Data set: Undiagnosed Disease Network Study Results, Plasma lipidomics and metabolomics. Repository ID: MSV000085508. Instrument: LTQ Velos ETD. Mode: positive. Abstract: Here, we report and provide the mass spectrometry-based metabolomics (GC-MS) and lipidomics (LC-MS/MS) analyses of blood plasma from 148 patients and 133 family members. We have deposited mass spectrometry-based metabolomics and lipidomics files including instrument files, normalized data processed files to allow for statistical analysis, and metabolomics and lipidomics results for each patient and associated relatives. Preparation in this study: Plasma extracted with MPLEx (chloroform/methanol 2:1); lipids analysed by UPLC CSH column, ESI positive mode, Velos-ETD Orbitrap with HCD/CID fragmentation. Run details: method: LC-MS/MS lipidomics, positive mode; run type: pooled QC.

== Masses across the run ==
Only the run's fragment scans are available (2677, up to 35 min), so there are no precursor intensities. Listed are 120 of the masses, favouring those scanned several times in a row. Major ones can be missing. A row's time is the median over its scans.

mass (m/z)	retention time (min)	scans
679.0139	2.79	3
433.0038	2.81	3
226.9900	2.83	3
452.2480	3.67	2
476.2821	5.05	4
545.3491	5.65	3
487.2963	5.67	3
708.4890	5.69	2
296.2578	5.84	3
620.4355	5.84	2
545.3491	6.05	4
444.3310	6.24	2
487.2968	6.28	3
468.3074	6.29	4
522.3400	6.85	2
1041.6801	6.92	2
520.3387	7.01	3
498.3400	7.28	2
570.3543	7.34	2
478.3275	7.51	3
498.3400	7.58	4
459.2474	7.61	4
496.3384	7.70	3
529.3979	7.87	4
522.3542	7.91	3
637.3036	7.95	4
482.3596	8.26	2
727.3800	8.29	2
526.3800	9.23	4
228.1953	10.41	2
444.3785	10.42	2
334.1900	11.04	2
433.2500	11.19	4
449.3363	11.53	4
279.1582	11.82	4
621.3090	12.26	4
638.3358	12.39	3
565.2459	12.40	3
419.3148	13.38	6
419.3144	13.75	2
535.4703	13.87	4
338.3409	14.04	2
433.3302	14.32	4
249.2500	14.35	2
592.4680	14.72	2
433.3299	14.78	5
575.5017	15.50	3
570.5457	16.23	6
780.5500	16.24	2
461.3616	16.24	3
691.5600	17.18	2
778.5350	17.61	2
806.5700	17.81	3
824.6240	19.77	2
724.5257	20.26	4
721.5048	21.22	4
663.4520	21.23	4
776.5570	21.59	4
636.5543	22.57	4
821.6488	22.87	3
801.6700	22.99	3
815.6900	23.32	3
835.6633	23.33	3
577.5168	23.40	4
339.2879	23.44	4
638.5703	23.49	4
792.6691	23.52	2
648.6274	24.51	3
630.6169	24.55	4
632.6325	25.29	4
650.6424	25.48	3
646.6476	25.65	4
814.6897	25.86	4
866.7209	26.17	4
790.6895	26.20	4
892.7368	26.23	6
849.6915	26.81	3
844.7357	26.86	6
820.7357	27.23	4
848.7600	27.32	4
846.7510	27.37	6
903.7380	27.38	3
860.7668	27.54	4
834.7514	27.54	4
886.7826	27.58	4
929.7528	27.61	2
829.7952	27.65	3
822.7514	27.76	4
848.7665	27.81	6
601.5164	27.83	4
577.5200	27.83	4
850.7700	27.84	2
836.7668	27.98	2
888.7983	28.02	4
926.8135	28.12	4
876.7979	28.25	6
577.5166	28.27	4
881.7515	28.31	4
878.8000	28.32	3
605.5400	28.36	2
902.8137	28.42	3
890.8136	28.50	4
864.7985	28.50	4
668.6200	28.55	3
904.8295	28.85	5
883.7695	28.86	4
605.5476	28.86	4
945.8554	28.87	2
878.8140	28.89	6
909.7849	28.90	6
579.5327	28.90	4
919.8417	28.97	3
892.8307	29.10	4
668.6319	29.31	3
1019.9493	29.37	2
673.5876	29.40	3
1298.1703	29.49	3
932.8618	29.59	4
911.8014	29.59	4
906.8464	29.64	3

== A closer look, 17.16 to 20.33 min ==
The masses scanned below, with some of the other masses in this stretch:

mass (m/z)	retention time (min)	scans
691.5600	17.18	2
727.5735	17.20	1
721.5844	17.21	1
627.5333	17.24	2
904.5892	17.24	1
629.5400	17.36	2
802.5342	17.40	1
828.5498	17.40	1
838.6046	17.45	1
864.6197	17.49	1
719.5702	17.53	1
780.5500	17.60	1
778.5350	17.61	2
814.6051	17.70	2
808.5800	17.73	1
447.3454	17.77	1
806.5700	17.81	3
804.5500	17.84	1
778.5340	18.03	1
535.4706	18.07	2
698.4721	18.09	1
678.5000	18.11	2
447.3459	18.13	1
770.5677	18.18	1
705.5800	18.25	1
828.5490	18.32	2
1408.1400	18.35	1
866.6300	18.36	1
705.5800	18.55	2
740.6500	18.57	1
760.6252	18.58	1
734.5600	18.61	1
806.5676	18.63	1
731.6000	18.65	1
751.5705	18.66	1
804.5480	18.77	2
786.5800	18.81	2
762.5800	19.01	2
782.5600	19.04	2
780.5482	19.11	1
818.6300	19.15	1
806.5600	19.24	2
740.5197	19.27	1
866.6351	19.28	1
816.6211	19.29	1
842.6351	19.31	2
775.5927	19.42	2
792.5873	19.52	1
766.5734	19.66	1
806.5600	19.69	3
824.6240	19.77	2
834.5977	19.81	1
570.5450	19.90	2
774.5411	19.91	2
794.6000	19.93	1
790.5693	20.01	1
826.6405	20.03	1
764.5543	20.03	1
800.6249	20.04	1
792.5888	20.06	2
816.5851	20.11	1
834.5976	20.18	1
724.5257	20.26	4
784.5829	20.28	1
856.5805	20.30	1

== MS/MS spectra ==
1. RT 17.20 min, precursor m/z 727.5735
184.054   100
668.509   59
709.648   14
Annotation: Ion formula probably C41H80N2O6P+. A better scan would help confirm this. Some main peaks are unassigned, so the spectrum may be mixed.

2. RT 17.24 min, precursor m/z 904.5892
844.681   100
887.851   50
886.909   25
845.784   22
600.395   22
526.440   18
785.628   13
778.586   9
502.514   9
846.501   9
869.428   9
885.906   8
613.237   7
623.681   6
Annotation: Ion formula probably C47H87NO13P+.

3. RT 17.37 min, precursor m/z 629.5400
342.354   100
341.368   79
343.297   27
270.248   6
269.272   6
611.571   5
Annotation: Ion formula probably C41H71O4+. What was isolated is the M+2 isotope of that ion.

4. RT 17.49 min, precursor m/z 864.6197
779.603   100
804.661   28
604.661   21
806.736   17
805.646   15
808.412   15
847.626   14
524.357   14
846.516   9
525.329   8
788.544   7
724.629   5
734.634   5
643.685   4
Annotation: Ion formula probably C46H90NO11S+. A better scan would help confirm this.

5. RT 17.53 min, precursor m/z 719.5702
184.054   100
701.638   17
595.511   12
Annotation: Ion formula probably C39H80N2O7P+. A better scan would help confirm this.

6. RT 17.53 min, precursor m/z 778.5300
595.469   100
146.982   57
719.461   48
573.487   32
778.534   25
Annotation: Ion formula probably C42H78NNaO8P+. Likely class: Glycerophospholipids.
Annotated peaks:
146.982 = C2H5NaO4P+
719.461 = C39H69NaO8P+ (C3H9N lost)
778.534 = precursor

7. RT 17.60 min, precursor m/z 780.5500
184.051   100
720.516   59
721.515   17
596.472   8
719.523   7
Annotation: A weak lead: PC 36:5, C44H78NO8P, [M+H]+. A better scan would help confirm this.
Annotated peaks:
721.515 = C42H74O7P+ (C2H5NO lost)

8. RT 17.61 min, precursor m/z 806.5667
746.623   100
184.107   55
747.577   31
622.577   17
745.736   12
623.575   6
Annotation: Ion formula probably C46H81NO8P+. Some main peaks are unassigned, so the spectrum may be mixed.

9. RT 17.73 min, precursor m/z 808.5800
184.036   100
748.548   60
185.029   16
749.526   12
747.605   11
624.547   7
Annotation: A weak lead: PC 38:5, C46H82NO8P, [M+H]+.
Annotated peaks:
184.036 = C4H11NO5P+

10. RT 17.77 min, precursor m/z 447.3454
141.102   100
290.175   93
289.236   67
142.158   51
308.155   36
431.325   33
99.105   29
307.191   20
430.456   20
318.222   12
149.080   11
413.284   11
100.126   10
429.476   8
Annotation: Ion formula probably C28H47O4+. A better scan would help confirm this. Some main peaks are unassigned, so the spectrum may be mixed.

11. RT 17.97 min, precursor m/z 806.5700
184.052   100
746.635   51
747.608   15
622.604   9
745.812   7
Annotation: Ion formula probably C46H81NO8P+. A better scan would help confirm this.

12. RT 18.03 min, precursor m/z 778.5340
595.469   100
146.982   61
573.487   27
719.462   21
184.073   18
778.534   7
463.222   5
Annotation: Ion formula probably C42H78NNaO8P+. Likely class: Glycerophospholipids.
Annotated peaks:
146.982 = C2H5NaO4P+
463.222 = C23H37NaO6P+
719.462 = C39H69NaO8P+ (C3H9N lost)
778.534 = precursor

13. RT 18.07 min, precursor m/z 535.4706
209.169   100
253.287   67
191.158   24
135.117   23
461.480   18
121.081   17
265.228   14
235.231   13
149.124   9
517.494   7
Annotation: Ion formula C34H63O4+; adduct and structure open. A better scan would help confirm this.

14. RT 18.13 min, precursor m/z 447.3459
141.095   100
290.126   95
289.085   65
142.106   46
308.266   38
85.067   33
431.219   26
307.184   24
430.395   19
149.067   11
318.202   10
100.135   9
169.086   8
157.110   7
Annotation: Ion formula probably C28H47O4+. Some main peaks are unassigned, so the spectrum may be mixed.

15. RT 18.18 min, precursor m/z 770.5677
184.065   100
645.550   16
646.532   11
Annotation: Ion formula probably C43H81NO8P+. Likely class: Glycerophospholipids. A better scan would help confirm this.
Annotated peaks:
646.532 = C40H73NO3P+

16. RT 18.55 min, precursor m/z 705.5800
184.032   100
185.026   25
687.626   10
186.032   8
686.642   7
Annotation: Ion formula probably C40H82O7P+. A better scan would help confirm this.

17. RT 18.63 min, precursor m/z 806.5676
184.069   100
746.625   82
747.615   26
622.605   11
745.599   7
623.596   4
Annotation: Ion formula probably C46H81NO8P+. A better scan would help confirm this.

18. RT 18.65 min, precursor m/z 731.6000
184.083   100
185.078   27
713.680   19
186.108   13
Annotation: Ion formula probably C41H84N2O6P+. A better scan would help confirm this.

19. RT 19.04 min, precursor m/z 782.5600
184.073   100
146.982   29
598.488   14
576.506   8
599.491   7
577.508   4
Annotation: Ion formula probably C42H82NNaO8P+. A better scan would help confirm this.
Annotated peaks:
146.982 = C2H5NaO4P+

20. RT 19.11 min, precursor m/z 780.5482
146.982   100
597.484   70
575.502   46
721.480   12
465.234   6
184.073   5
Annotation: Likely formula C42H80NO8P ([M+Na]+, ion C42H80NNaO8P+). Likely class: Glycerophospholipids.
Annotated peaks:
146.982 = C2H5NaO4P+
465.234 = C23H39NaO6P+

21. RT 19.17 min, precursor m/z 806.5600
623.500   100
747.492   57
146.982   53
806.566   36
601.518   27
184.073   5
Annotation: Ion formula probably C44H82NNaO8P+. Likely class: Glycerophospholipids. A better scan would help confirm this.
Annotated peaks:
146.982 = C2H5NaO4P+
747.492 = C41H73NaO8P+ (C3H9N lost)
806.566 = precursor

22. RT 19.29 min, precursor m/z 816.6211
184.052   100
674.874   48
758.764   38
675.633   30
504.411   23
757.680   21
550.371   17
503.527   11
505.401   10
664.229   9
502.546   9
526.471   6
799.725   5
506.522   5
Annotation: Ion formula probably C44H87N3O8P+. Another ion of the same compound would help confirm this.
Annotated peaks:
503.527 = C34H67N2+

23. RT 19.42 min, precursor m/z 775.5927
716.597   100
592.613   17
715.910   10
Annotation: A weak lead: PC 34:2, C42H80NO8P, [M+NH4]+.
Annotated peaks:
716.597 = C41H83NO6P+ (CHNO2 lost)

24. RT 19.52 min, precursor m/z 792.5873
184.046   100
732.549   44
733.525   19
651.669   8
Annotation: Ion formula probably C46H83NO7P+. A better scan would help confirm this.

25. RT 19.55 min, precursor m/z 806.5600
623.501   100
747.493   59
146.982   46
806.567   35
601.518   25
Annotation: Probably PC 36:3, C44H82NO8P, as [M+Na]+.
Annotated peaks:
146.982 = C2H5NaO4P+
747.493 = C41H73NaO8P+ (C3H9N lost)
806.567 = precursor

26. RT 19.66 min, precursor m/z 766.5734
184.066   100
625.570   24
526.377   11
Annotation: Ion formula probably C44H81NO7P+. A better scan would help confirm this.

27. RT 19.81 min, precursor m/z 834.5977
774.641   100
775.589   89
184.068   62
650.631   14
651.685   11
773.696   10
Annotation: Ion formula probably C48H85NO8P+. Some main peaks are unassigned, so the spectrum may be mixed.

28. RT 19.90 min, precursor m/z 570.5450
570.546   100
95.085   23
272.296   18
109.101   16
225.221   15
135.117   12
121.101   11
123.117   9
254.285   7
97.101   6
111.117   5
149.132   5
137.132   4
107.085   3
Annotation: Ion formula probably C35H72NO4+. A better scan would help confirm this.
Annotated peaks:
95.085 = C7H11+
97.101 = C7H13+
107.085 = C8H11+
109.101 = C8H13+
111.117 = C8H15+
121.101 = C9H13+
123.117 = C9H15+
135.117 = C10H15+
137.132 = C10H17+
149.132 = C11H17+
225.221 = C15H29O+
570.546 = precursor

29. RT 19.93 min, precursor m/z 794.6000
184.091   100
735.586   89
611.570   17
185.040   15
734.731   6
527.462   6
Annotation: Ion formula probably C46H85NO7P+. A better scan would help confirm this.

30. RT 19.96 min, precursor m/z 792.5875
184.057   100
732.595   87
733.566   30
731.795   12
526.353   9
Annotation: Ion formula probably C46H83NO7P+. A better scan would help confirm this.

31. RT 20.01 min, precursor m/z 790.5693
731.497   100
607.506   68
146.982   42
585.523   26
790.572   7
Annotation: Likely formula C44H82NO7P ([M+Na]+, ion C44H82NNaO7P+). Likely class: Glycerophospholipids.
Annotated peaks:
146.982 = C2H5NaO4P+
731.497 = C41H73NaO7P+ (C3H9N lost)
790.572 = precursor

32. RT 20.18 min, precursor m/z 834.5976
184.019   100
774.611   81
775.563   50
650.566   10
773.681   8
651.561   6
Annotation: Ion formula probably C48H85NO8P+. A better scan would help confirm this.
Annotated peaks:
775.563 = C46H80O7P+ (C2H5NO lost)

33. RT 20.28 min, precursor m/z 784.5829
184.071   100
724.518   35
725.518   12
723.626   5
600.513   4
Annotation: Ion formula C44H83NO8P+; adduct and structure open.

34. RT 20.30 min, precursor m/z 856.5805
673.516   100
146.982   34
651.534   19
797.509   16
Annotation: A weak lead: PC 40:6, C48H84NO8P, [M+Na]+.
Annotated peaks:
146.982 = C2H5NaO4P+
797.509 = C45H75NaO8P+ (C3H9N lost)

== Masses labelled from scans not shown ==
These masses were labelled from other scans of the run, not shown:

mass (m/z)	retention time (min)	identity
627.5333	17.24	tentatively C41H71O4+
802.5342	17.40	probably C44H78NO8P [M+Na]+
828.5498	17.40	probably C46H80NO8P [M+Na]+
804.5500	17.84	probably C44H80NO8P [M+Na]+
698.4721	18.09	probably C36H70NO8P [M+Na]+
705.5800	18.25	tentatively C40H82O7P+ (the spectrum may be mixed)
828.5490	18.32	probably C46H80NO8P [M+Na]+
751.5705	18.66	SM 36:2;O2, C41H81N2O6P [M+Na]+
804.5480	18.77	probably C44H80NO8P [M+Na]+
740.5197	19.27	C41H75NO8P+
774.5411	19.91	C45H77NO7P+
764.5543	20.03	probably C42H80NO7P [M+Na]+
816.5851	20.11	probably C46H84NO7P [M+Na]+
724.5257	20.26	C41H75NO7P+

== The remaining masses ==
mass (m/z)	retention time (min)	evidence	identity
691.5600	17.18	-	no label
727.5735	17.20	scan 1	tentatively C41H80N2O6P+ (the spectrum may be mixed)
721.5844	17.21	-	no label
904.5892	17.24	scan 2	tentatively C47H87NO13P+
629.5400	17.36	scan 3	perhaps an isotope peak of C41H71O4+
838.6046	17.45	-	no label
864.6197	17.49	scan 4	tentatively C46H90NO11S+
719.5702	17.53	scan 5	tentatively C39H80N2O7P+
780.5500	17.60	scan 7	tentatively PC 36:5, C44H78NO8P [M+H]+
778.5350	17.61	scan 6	tentatively C42H78NNaO8P+
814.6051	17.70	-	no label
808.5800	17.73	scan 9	tentatively PC 38:5, C46H82NO8P [M+H]+
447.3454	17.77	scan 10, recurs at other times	tentatively C28H47O4+ (the spectrum may be mixed) (perhaps background, or a peak's tail)
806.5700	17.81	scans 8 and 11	tentatively C46H81NO8P+ (the spectrum may be mixed)
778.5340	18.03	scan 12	tentatively C42H78NNaO8P+
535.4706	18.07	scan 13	probably C34H63O4+
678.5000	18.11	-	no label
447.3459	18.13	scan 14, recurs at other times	tentatively C28H47O4+ (the spectrum may be mixed) (perhaps background, or a peak's tail)
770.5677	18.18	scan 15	tentatively C43H81NO8P+
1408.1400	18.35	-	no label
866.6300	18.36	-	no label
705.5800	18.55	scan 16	tentatively C40H82O7P+
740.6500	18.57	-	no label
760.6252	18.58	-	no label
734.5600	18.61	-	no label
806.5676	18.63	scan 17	tentatively C46H81NO8P+
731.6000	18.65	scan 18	tentatively C41H84N2O6P+
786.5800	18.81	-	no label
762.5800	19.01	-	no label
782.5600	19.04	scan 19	tentatively C42H82NNaO8P+
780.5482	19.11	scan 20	probably C42H80NO8P [M+Na]+
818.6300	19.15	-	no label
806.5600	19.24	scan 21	tentatively C44H82NNaO8P+
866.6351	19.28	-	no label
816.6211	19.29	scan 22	tentatively C44H87N3O8P+
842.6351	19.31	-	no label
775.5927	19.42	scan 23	tentatively PC 34:2, C42H80NO8P [M+NH4]+
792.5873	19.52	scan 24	tentatively C46H83NO7P+
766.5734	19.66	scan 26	tentatively C44H81NO7P+
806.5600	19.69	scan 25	likely PC 36:3, C44H82NO8P [M+Na]+
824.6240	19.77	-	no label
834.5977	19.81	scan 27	tentatively C48H85NO8P+ (the spectrum may be mixed)
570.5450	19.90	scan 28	tentatively C35H72NO4+
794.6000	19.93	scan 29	tentatively C46H85NO7P+
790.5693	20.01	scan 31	probably C44H82NO7P [M+Na]+
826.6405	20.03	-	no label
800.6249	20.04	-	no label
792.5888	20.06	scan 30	tentatively C46H83NO7P+
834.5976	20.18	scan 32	tentatively C48H85NO8P+
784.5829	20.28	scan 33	probably C44H83NO8P+
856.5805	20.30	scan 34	tentatively PC 40:6, C48H84NO8P [M+Na]+